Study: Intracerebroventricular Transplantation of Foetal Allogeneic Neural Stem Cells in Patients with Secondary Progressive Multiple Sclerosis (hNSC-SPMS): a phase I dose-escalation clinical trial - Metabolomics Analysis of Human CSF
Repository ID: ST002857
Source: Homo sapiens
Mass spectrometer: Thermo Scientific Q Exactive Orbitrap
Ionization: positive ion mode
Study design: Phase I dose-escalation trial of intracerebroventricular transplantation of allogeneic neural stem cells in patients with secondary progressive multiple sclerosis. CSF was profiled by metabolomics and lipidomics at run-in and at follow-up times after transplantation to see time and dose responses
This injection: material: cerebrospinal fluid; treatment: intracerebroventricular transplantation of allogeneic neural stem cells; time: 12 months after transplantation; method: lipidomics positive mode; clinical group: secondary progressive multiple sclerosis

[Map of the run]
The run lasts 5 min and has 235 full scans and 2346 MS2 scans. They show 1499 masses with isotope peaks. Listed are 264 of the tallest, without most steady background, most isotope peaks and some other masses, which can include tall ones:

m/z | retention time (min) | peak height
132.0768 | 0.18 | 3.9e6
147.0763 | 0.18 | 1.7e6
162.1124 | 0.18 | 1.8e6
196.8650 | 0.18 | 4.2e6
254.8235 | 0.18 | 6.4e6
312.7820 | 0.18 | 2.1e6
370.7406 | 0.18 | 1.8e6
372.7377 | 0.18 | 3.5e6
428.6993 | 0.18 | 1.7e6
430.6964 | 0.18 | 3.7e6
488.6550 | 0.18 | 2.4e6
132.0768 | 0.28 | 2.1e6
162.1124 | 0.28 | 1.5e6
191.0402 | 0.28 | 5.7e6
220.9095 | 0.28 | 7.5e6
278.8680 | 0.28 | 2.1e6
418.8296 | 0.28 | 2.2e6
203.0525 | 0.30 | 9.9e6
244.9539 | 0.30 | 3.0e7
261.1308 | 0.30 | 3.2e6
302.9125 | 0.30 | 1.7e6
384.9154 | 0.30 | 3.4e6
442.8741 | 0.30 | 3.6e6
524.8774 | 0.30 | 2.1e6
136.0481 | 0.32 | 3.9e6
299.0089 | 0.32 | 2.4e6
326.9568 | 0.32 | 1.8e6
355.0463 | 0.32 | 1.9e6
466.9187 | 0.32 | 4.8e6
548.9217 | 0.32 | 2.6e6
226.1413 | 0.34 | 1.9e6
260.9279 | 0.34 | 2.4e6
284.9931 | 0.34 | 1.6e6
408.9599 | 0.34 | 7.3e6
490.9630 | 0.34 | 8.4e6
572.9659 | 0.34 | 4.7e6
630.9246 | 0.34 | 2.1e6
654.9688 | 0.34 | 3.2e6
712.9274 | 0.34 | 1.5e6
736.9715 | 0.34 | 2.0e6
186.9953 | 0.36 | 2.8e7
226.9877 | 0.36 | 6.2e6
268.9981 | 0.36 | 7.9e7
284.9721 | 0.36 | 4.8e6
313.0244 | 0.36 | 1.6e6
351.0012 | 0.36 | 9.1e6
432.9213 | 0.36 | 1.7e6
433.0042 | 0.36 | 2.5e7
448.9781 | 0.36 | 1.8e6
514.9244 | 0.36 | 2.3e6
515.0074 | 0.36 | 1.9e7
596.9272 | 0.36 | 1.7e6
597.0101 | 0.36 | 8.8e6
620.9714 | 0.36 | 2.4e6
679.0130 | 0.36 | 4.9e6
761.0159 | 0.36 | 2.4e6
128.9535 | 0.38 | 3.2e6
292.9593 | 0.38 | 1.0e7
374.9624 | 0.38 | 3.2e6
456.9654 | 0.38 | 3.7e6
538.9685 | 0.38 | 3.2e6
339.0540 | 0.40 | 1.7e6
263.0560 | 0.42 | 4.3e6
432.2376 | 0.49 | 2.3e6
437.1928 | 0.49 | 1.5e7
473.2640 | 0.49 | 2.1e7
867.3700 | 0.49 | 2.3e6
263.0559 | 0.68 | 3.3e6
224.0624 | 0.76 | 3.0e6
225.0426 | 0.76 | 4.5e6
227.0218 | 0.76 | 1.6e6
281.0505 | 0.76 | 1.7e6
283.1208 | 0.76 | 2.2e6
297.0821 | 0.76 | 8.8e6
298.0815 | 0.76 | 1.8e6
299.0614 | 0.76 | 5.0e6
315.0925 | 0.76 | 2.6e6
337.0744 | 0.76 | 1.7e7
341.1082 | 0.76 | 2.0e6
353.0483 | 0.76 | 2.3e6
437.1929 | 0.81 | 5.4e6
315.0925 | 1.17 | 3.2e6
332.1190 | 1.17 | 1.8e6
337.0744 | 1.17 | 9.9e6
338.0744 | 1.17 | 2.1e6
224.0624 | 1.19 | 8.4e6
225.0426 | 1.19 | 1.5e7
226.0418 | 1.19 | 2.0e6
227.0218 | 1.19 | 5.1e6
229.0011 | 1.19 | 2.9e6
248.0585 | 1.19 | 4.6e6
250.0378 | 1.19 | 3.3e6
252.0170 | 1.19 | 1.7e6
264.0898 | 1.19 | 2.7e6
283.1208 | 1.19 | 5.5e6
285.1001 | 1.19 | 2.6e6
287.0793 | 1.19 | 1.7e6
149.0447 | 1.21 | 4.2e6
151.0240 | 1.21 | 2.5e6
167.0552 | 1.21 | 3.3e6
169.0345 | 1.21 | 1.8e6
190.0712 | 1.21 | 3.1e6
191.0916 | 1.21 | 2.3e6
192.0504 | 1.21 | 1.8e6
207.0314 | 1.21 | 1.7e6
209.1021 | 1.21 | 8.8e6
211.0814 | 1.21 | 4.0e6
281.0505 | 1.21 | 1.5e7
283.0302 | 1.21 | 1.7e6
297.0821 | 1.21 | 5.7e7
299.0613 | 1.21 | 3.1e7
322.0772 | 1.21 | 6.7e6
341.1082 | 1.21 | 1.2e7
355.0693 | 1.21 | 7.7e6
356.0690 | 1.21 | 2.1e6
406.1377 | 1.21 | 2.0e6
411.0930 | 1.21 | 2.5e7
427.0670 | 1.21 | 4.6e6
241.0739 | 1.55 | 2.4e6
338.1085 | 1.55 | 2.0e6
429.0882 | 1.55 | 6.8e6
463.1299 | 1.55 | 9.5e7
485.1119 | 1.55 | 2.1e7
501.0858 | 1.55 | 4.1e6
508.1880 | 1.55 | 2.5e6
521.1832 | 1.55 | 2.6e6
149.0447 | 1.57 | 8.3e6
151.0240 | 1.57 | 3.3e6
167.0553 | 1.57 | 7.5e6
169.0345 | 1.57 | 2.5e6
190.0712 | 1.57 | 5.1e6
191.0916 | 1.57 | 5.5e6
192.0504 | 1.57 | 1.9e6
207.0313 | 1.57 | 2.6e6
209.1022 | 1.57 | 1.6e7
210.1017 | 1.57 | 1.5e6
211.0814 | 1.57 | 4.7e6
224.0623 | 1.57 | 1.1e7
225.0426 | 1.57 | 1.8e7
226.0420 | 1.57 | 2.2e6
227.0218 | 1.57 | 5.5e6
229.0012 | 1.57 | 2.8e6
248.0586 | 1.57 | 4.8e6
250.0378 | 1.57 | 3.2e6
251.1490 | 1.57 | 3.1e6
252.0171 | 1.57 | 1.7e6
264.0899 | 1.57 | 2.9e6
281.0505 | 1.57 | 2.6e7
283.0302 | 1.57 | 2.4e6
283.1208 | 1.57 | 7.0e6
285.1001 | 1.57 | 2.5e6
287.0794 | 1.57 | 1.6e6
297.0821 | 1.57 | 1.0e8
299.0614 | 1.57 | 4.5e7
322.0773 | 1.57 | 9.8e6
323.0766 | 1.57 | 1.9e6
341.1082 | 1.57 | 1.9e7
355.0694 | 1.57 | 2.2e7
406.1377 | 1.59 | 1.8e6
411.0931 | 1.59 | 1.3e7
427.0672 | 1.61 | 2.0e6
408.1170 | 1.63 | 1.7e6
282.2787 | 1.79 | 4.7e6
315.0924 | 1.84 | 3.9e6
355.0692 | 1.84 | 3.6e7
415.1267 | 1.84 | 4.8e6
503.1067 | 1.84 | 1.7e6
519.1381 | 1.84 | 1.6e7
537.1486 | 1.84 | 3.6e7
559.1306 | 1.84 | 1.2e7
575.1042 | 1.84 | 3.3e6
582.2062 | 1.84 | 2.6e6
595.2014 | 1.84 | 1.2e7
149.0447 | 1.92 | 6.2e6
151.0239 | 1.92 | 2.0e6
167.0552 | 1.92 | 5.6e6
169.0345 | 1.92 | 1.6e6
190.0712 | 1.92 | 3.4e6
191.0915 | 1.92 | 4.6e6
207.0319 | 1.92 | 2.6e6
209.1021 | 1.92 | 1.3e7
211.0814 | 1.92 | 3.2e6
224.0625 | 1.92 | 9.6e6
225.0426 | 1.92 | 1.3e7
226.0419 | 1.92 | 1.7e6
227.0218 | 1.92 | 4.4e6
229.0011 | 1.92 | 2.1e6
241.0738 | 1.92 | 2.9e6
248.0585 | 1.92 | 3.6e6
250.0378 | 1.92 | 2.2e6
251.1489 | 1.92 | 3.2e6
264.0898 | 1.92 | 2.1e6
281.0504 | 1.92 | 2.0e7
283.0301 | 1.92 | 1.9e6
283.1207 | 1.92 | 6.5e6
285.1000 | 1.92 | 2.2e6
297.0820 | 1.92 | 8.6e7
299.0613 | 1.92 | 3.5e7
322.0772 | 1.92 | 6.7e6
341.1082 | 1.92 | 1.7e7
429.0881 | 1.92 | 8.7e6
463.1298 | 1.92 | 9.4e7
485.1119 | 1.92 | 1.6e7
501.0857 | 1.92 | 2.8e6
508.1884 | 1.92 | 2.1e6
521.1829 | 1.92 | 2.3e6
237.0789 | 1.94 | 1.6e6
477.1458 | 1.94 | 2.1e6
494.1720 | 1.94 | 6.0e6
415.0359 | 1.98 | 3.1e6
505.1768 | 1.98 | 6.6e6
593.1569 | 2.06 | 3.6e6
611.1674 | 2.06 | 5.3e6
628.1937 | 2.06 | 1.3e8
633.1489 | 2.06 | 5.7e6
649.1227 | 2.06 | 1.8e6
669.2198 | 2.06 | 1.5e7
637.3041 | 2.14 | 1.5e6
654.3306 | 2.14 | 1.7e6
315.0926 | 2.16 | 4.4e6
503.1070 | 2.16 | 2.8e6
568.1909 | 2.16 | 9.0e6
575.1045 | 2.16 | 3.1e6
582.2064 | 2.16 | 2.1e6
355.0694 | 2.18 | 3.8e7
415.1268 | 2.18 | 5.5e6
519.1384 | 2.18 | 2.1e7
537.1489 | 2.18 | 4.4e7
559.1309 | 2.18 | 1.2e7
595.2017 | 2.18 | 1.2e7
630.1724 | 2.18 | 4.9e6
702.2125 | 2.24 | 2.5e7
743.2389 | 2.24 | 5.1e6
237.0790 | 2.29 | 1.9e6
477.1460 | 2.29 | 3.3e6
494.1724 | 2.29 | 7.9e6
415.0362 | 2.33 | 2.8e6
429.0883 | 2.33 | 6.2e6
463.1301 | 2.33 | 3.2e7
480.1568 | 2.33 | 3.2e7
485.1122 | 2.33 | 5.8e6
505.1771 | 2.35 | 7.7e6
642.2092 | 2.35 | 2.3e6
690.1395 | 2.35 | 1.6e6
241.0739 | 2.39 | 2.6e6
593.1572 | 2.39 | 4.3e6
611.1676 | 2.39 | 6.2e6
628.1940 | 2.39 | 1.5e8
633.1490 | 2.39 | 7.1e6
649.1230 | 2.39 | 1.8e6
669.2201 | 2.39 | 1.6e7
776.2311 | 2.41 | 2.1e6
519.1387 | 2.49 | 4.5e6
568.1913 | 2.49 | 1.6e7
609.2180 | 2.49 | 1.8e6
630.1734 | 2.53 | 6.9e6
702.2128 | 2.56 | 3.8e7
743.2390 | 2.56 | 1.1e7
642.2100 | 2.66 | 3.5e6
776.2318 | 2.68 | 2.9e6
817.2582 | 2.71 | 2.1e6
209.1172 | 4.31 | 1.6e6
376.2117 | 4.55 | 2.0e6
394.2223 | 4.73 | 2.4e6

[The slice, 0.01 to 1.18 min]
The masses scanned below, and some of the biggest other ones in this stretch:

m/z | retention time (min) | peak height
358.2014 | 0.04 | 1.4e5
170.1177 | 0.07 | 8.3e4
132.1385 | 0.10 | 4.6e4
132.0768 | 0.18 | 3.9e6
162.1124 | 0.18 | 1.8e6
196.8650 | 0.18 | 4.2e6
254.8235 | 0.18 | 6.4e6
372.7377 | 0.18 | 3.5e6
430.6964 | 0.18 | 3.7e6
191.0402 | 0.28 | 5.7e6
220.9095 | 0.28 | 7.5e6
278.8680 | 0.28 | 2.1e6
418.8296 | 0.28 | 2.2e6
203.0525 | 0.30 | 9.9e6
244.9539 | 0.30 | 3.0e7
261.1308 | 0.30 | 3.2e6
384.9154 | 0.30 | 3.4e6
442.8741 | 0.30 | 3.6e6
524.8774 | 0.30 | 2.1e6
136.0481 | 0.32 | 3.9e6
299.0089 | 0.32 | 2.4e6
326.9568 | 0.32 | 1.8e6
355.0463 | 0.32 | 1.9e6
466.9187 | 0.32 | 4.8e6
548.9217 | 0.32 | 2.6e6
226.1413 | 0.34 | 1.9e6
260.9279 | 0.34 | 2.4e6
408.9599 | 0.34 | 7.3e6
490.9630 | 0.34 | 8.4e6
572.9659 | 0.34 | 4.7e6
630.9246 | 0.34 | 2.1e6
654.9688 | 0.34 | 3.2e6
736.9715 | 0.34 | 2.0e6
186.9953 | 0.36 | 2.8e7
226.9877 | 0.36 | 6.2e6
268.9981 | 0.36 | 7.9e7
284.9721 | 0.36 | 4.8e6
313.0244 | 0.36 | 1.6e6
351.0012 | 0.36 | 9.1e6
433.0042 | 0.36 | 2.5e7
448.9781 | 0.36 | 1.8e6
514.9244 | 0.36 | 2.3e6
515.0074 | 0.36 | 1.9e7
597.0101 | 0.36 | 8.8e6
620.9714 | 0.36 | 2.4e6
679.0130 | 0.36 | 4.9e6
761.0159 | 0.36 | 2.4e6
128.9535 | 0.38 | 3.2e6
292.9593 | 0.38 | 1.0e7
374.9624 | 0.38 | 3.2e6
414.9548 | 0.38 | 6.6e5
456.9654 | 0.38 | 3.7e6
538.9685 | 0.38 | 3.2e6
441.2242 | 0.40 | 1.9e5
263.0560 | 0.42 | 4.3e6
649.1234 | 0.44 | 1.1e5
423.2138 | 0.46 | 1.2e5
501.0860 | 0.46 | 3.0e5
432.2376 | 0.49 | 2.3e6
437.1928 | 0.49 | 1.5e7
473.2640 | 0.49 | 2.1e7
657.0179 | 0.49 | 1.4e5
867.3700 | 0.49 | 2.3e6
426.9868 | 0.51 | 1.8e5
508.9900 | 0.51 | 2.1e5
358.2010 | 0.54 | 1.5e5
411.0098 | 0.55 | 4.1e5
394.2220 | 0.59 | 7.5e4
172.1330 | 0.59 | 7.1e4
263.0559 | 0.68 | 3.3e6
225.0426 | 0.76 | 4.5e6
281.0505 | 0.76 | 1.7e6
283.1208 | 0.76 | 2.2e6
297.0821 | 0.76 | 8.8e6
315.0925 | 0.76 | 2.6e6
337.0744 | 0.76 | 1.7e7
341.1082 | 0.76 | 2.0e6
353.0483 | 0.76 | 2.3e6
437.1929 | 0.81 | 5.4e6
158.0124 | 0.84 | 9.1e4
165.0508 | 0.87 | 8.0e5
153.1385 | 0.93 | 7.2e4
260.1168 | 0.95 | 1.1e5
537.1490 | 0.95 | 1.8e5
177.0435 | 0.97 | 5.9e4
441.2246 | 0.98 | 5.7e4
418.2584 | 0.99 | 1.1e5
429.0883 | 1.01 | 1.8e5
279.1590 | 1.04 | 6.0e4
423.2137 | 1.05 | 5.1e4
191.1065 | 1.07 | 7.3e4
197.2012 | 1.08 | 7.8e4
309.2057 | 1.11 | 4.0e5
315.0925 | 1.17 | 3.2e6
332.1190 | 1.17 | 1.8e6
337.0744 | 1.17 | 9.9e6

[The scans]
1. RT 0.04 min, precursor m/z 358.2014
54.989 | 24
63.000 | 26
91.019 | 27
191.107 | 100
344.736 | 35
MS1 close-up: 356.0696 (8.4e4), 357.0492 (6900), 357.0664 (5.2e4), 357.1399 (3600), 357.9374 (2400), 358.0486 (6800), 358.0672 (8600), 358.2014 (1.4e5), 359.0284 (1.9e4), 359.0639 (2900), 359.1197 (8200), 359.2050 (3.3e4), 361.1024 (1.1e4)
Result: Ion formula C21H28NO4+; adduct and structure open. Estimated probability 1.00.
Peak formulas, by exact mass: 191.107 C12H15O2+

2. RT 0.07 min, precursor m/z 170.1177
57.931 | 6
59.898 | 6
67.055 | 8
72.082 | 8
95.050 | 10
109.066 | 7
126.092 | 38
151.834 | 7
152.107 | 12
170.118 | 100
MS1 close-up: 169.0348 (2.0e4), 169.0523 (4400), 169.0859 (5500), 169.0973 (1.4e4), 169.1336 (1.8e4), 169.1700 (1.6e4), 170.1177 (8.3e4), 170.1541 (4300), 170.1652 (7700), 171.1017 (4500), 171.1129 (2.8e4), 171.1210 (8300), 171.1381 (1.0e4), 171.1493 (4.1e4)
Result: Ion formula C9H16NO2+; adduct and structure open. Estimated probability 1.00.
Peak formulas, by exact mass: 170.118 precursor; 152.107 C9H14NO+ loss of H2O; 126.092 C7H12NO+ loss of C2H4O; 109.066 C7H9O+ loss of C2H7NO; 95.050 C6H7O+ loss of C3H9NO; 72.082 C4H10N+ loss of C5H6O2; 67.055 C5H7+

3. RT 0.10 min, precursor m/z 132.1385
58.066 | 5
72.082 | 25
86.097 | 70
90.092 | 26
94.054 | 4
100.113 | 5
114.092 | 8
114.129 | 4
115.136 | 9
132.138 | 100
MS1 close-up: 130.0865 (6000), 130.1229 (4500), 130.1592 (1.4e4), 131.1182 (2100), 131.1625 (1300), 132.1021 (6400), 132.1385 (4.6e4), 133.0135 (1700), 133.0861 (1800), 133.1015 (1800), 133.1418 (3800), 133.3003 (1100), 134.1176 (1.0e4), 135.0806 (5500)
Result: Ion formula C7H18NO+; adduct and structure open. Estimated probability 1.00. Class: Organonitrogen compounds.
Peak formulas, by exact mass: 132.138 precursor; 114.129 C7H16N+ loss of H2O; 100.113 C6H14N+ loss of CH4O; 90.092 C4H12NO+ loss of C3H6; 86.097 C5H12N+ loss of C2H6O; 72.082 C4H10N+ loss of C3H8O; 58.066 C3H8N+ loss of C4H10O

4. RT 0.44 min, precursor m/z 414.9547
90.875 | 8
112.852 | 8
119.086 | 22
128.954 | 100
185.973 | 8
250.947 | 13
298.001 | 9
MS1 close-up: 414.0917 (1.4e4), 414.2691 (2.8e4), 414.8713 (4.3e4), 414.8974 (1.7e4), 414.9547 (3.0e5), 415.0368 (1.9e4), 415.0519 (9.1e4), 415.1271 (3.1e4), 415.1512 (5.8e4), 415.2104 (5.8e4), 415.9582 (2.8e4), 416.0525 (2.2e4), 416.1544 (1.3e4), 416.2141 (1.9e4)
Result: Likely inorganic or metal-containing ion. Estimated probability 0.80. The spectrum may be mixed.

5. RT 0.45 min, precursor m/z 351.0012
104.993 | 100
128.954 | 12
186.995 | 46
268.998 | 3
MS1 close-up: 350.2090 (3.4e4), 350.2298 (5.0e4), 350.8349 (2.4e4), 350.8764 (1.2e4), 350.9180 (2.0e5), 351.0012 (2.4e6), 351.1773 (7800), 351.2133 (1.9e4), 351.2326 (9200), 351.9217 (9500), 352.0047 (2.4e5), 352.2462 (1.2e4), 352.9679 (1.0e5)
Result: Reads as salt cluster ion (C8H12O8Na5+). Estimated probability 0.97.

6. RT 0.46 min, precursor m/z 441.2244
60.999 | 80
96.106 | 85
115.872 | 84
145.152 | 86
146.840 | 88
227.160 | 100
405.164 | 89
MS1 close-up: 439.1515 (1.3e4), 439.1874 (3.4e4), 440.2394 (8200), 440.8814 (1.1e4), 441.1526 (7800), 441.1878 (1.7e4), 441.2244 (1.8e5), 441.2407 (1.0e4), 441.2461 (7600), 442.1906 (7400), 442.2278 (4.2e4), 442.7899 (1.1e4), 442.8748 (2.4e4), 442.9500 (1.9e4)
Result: Best ion formula, uncertain: C24H34NaO6+. This scan alone may not settle the call. Some main peaks are unassigned, so the spectrum may be mixed.

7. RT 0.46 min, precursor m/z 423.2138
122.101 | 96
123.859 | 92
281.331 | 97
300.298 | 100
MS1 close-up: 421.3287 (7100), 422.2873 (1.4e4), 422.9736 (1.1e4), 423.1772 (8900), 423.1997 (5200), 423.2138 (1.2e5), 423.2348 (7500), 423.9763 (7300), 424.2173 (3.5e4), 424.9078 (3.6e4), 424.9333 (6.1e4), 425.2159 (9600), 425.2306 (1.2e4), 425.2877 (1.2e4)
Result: Best ion formula, uncertain: C24H32NaO5+. This ion alone may not settle the call. Some main peaks are unassigned, so the spectrum may be mixed.

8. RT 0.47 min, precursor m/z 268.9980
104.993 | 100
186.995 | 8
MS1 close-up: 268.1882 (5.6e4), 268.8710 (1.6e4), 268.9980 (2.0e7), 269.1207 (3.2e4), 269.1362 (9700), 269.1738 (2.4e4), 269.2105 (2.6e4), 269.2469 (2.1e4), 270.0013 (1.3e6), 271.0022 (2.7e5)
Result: Reads as salt cluster ion (C6H9O6Na4+). Estimated probability 0.97.

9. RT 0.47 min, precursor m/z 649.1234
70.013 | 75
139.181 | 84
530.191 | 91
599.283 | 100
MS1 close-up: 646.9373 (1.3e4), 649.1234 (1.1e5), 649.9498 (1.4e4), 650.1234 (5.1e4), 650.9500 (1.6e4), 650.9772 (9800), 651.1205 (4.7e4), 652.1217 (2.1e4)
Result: Likely inorganic or metal-containing ion. This scan alone may not settle the call. Estimated probability 0.78.

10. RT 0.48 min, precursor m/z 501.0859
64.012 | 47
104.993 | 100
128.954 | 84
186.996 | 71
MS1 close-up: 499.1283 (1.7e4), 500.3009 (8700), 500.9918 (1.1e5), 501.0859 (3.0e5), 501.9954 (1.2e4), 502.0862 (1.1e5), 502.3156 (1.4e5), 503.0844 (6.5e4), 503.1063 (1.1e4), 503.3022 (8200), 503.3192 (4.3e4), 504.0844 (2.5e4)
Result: Best ion formula, uncertain: C23H21F3KN2O3S+. This ion alone may not settle the call.

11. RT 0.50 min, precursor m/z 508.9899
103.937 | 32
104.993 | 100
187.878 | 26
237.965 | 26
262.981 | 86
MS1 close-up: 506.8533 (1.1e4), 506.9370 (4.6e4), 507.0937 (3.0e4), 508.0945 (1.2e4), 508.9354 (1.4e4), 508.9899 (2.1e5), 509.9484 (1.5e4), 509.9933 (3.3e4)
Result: Likely inorganic or metal-containing ion. Estimated probability 0.65.

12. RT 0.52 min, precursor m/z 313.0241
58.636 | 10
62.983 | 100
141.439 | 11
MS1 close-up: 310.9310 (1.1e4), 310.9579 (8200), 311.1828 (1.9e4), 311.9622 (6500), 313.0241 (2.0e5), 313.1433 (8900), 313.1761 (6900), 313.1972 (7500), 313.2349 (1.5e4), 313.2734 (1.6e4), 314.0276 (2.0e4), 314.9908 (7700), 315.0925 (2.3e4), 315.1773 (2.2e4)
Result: Likely inorganic or metal-containing ion. This scan alone may not settle the call. Estimated probability 0.78.

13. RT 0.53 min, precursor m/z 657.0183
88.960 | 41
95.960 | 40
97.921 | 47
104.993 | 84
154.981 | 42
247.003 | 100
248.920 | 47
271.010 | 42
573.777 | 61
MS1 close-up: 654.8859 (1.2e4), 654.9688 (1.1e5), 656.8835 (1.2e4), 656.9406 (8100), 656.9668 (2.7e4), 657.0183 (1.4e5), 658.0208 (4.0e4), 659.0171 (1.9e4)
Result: Likely inorganic or metal-containing ion. Estimated probability 0.65.

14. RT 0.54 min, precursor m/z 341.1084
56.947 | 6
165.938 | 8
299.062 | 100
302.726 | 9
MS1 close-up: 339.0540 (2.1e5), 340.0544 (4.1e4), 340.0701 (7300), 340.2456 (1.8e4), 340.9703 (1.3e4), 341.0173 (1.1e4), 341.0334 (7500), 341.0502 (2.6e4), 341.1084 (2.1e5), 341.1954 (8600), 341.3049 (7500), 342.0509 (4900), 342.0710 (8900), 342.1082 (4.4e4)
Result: Best ion formula, uncertain: C12H21O11+. Estimated probability 0.60.
Peak formulas, by exact mass: 299.062 C9H15O11+ loss of C3H6

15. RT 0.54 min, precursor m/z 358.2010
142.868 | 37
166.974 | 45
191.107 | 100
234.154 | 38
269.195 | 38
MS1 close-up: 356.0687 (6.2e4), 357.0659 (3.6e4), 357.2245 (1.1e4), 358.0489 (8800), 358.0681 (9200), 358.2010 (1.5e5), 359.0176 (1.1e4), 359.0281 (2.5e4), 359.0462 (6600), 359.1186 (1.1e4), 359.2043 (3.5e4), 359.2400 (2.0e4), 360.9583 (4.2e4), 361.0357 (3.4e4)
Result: Ion formula C21H28NO4+; adduct and structure open. Some main peaks are unassigned, so the spectrum may be mixed.

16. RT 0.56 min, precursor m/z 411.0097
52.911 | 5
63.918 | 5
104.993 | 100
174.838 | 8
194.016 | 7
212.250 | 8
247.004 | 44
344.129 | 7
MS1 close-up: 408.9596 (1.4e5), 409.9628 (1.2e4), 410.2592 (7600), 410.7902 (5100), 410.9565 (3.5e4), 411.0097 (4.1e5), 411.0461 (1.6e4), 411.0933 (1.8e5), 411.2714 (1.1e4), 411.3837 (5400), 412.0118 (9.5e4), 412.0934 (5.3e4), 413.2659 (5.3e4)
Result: Candidate ion formulas, none certain: C10H13N4O10P2+, score 0.31. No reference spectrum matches.

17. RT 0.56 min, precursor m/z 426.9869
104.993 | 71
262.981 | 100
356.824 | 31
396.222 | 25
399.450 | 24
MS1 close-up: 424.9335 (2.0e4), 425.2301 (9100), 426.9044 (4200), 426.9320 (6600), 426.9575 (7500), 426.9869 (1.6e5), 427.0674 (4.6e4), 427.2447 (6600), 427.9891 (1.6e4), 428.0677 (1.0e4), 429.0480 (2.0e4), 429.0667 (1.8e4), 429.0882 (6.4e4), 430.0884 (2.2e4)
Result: Likely inorganic or metal-containing ion. This scan alone may not settle the call. Estimated probability 0.78.

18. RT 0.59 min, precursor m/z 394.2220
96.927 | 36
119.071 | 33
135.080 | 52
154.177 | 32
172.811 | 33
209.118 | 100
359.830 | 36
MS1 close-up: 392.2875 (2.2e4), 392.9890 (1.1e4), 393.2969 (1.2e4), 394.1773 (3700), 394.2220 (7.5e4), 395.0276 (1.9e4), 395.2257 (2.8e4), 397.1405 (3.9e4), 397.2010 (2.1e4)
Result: Likely Bisphenol A bis(2,3-dihydroxypropyl) ether, CC(C)(c1ccc(OCC(O)CO)cc1)c1ccc(OCC(O)CO)cc1 (C21H28O6, [M+NH4]+). Estimated probability 0.85. Class: Benzene and substituted derivatives.
Peak formulas, by exact mass: 209.118 C12H17O3+ (piece *C(C)(C)c1ccc(OCC(O)CO)cc1); 135.080 C9H11O+; 119.071 C5H11O3+
Structure candidates for C21H28O6 [M+NH4]+, most likely first: Bisphenol A bis(2,3-dihydroxypropyl) ether, CC(C)(c1ccc(OCC(O)CO)cc1)c1ccc(OCC(O)CO)cc1 85%; none of these 15%

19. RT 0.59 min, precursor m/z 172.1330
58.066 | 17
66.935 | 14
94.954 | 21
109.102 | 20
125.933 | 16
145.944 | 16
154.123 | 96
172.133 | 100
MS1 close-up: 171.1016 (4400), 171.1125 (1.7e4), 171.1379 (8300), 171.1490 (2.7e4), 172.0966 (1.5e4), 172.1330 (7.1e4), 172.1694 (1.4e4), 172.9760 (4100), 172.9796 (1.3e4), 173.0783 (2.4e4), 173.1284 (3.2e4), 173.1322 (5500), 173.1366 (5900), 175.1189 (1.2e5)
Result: [M+H]+ of C9H17NO2; best candidate, uncertain: gabapentin, NCC1(CC(=O)O)CCCCC1. Estimated probability 0.52.
Peak formulas, by exact mass: 172.133 precursor; 154.123 C9H16NO+ loss of H2O; 109.102 C8H13+ loss of CH5NO2; 58.066 C3H8N+
Structure candidates for C9H17NO2 [M+H]+, most likely first: gabapentin, NCC1(CC(=O)O)CCCCC1 52%; none of these 48%

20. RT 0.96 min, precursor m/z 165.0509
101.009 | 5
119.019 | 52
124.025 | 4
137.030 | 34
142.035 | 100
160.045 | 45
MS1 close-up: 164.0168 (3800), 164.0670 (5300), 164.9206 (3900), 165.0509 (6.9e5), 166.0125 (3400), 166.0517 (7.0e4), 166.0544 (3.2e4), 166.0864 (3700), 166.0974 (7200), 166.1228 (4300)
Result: Reads as magnesium adduct ion (MgC6H9N2O2+). Estimated probability 0.94.

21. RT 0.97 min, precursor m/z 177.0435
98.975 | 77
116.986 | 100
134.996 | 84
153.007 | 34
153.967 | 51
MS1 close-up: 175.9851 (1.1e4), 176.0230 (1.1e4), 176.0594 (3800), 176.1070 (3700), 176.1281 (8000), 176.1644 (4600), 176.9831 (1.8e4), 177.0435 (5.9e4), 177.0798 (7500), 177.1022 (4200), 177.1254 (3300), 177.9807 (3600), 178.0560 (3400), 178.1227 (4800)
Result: Reads as calcium adduct ion (CaC5H13O4+). Estimated probability 0.96.

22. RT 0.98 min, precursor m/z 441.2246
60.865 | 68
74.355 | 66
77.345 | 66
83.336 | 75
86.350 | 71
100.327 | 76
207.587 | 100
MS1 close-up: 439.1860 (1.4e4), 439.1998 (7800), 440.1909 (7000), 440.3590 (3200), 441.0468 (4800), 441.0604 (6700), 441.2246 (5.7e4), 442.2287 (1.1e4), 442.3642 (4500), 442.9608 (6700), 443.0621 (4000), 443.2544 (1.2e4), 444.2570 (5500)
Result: Best ion formula, uncertain: C24H34NaO6+. This ion alone may not settle the call. Some main peaks are unassigned, so the spectrum may be mixed.

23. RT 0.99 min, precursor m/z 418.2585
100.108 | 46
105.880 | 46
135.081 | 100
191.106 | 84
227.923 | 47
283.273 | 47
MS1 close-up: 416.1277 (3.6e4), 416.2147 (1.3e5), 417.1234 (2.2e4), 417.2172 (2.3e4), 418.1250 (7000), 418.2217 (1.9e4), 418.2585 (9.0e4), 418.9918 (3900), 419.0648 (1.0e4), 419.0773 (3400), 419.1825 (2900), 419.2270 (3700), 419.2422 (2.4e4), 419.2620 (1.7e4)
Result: Best ion formula, uncertain: C24H36NO5+. This scan alone may not settle the call. Some main peaks are unassigned, so the spectrum may be mixed.

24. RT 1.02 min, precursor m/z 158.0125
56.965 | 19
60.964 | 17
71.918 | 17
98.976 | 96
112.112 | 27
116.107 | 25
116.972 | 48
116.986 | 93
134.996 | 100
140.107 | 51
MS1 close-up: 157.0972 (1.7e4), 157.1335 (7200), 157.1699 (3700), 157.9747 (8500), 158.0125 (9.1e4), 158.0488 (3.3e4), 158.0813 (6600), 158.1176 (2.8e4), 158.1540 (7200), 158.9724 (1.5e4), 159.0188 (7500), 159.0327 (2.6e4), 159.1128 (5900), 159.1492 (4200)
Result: Likely inorganic or metal-containing ion. Estimated probability 0.80. The spectrum may be mixed.

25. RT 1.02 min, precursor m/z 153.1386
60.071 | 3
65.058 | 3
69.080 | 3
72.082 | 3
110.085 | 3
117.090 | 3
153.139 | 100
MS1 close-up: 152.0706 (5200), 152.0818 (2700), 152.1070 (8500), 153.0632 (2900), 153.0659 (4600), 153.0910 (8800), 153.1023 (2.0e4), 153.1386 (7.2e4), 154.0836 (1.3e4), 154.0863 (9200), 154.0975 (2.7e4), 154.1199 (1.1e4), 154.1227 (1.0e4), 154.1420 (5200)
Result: Best ion formula, uncertain: C9H17N2+.

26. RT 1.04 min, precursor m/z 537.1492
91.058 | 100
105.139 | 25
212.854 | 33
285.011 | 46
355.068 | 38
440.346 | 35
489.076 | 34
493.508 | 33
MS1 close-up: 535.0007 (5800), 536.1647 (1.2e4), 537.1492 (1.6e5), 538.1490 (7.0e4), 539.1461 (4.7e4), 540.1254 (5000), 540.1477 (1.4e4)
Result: Likely siloxane background ion. This scan alone may not settle the call. Estimated probability 0.93.

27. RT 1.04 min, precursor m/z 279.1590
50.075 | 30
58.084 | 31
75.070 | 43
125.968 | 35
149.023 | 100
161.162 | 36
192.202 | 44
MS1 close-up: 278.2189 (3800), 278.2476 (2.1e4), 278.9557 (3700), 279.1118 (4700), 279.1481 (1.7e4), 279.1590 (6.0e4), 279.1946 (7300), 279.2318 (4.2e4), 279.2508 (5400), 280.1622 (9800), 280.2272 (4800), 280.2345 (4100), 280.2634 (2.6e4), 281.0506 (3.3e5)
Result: Ion formula C16H23O4+; adduct and structure open. Some main peaks are unassigned, so the spectrum may be mixed. The spectrum may be mixed.

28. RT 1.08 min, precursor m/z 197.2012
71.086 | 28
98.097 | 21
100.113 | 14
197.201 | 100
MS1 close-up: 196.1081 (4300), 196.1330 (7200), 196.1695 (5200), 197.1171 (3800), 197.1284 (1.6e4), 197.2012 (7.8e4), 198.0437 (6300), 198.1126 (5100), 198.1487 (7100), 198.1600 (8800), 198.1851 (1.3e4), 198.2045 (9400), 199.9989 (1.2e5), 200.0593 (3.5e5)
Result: Best ion formula, uncertain: C12H25N2+. Estimated probability 0.81.
Peak formulas, by exact mass: 197.201 precursor; 100.113 C6H14N+ loss of C6H11N; 98.097 C6H12N+ loss of C6H13N; 71.086 C5H11+

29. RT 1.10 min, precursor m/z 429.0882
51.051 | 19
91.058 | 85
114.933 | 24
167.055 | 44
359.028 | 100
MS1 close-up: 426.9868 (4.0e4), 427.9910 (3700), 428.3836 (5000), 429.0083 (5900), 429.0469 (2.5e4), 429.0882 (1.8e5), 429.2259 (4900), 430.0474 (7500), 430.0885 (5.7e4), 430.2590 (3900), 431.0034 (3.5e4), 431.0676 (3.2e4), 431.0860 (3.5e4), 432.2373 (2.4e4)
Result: Likely siloxane background ion. This scan alone may not settle the call. Estimated probability 0.93.

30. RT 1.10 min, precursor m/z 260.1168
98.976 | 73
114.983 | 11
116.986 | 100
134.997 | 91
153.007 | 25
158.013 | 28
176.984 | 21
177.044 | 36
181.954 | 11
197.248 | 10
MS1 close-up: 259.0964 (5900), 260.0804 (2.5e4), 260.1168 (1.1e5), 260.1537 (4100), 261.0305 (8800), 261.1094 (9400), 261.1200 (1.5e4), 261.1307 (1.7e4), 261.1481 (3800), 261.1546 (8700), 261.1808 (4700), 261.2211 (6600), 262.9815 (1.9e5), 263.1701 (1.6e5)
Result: Reads as calcium adduct ion (CaC10H22NO4+). Estimated probability 0.93.

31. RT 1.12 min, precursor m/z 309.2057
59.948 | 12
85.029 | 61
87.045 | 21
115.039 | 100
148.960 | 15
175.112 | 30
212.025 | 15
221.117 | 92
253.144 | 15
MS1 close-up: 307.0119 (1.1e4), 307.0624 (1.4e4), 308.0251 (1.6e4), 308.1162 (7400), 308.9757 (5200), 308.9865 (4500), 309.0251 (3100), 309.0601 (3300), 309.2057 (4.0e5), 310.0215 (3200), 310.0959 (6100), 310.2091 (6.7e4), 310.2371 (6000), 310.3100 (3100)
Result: C18H29O4+; most likely C18H28O4 as [M+H]+. No structure assigned. Estimated probability 0.81.
Peak formulas, by exact mass: 253.144 C14H21O4+ loss of C4H8; 221.117 C13H17O3+ loss of C5H12O; 175.112 C12H15O+; 115.039 C5H7O3+; 87.045 C4H7O2+; 85.029 C4H5O2+

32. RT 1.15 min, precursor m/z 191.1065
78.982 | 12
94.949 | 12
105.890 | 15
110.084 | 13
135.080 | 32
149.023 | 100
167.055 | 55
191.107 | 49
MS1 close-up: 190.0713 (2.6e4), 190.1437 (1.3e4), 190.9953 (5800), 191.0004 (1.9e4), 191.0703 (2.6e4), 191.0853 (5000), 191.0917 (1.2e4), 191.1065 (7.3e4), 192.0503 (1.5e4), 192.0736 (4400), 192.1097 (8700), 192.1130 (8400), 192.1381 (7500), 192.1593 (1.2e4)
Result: Ion formula C12H15O2+; adduct and structure open. This ion alone may not settle the call. Some main peaks are unassigned, so the spectrum may be mixed. The spectrum may be mixed.

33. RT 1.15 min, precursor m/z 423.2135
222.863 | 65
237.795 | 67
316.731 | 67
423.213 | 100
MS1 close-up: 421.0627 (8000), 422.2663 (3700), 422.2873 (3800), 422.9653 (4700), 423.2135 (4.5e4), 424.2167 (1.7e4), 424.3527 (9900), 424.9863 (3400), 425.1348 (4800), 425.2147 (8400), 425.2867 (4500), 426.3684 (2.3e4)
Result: Best ion formula, uncertain: C24H32NaO5+. This ion alone may not settle the call. Some main peaks are unassigned, so the spectrum may be mixed.

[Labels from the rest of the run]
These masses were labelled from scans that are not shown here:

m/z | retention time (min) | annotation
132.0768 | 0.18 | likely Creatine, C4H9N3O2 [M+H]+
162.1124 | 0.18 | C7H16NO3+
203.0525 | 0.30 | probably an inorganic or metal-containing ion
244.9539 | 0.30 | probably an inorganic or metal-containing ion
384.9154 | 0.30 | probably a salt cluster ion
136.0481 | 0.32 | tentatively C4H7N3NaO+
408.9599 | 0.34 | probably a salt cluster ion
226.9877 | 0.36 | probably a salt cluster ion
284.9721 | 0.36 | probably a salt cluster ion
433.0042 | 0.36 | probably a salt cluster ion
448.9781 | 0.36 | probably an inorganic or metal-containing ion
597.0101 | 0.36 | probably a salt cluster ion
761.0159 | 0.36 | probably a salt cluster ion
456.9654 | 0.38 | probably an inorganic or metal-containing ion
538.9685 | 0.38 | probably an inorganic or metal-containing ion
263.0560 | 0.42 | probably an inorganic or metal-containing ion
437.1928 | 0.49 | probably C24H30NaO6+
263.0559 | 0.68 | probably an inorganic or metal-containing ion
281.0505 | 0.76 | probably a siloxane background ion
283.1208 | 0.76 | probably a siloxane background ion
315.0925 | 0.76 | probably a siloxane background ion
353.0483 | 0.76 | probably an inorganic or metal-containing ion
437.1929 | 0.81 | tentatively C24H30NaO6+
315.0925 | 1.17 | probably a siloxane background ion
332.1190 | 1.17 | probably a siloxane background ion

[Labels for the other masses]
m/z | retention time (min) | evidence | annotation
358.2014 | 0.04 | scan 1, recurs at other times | C21H28NO4+ (perhaps background, or a peak's tail)
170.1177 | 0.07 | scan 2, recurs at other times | C9H16NO2+ (perhaps background, or a peak's tail)
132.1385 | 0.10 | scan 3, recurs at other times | C7H18NO+ (perhaps background, or a peak's tail)
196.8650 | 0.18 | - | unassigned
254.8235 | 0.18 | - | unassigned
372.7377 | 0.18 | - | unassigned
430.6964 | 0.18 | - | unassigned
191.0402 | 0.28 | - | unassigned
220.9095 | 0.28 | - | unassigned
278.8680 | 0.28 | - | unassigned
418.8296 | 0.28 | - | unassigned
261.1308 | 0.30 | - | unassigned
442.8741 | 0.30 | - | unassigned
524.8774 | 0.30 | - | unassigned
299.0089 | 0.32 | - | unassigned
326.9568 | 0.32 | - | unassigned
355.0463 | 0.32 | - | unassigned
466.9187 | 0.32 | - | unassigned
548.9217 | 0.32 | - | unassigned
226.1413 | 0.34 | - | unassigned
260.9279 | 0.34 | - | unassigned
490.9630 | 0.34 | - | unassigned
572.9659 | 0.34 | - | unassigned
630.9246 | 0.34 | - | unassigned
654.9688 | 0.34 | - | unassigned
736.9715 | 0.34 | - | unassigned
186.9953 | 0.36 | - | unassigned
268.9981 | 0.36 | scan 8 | probably a salt cluster ion
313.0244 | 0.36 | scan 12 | probably an inorganic or metal-containing ion
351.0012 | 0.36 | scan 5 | probably a salt cluster ion
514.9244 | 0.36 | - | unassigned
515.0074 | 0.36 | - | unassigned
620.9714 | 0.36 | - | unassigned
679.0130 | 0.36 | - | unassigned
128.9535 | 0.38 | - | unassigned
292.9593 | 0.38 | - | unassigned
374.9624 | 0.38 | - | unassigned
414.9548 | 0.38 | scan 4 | probably an inorganic or metal-containing ion
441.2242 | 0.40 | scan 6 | tentatively C24H34NaO6+ (the spectrum may be mixed)
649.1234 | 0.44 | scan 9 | probably an inorganic or metal-containing ion
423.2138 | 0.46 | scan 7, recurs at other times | tentatively C24H32NaO5+ (the spectrum may be mixed) (perhaps background, or a peak's tail)
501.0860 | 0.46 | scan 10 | tentatively C23H21F3KN2O3S+
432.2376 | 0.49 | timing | probably [M+NH4]+ of the molecule that gives 437.1928 (C24H30O6)
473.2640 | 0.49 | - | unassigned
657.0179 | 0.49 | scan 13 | probably an inorganic or metal-containing ion
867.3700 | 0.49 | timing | probably [2M+K]+ of the molecule that gives 437.1928 (C24H30O6)
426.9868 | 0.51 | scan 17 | probably an inorganic or metal-containing ion
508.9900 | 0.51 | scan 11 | probably an inorganic or metal-containing ion
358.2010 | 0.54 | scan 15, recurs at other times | probably C21H28NO4+ (the spectrum may be mixed) (perhaps background, or a peak's tail)
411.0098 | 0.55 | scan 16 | unassigned
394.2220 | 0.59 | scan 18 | likely Bisphenol A bis(2,3-dihydroxypropyl) ether, C21H28O6 [M+NH4]+, usually a lab contaminant
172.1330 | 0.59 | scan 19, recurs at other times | tentatively gabapentin, C9H17NO2 [M+H]+ (perhaps background, or a peak's tail)
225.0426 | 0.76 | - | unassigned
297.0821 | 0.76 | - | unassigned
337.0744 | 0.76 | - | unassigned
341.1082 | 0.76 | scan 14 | tentatively C12H21O11+
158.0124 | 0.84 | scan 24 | probably an inorganic or metal-containing ion
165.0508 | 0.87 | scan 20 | probably a magnesium adduct ion
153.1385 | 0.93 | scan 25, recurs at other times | tentatively C9H17N2+ (perhaps background, or a peak's tail)
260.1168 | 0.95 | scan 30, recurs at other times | probably a calcium adduct ion (perhaps background, or a peak's tail)
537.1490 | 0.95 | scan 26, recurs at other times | probably a siloxane background ion (perhaps background, or a peak's tail)
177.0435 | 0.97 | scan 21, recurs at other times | probably a calcium adduct ion (perhaps background, or a peak's tail)
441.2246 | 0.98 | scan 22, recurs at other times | tentatively C24H34NaO6+ (the spectrum may be mixed) (perhaps background, or a peak's tail)
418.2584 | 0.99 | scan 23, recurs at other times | tentatively C24H36NO5+ (the spectrum may be mixed) (perhaps background, or a peak's tail)
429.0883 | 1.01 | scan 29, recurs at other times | probably a siloxane background ion (perhaps background, or a peak's tail)
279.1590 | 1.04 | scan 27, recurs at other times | probably C16H23O4+ (the spectrum may be mixed) (perhaps background, or a peak's tail)
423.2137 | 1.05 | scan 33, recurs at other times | tentatively C24H32NaO5+ (the spectrum may be mixed) (perhaps background, or a peak's tail)
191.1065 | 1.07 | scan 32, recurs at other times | probably C12H15O2+ (the spectrum may be mixed) (perhaps background, or a peak's tail)
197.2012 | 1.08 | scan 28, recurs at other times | tentatively C12H25N2+ (perhaps background, or a peak's tail)
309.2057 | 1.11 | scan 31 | probably C18H28O4 [M+H]+
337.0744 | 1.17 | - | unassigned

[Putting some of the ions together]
- At 0.49 min, 3 masses probably come from one molecule, C24H30O6: 437.1928 [M+Na]+, 432.2376 [M+NH4]+ and 867.3700 [2M+K]+.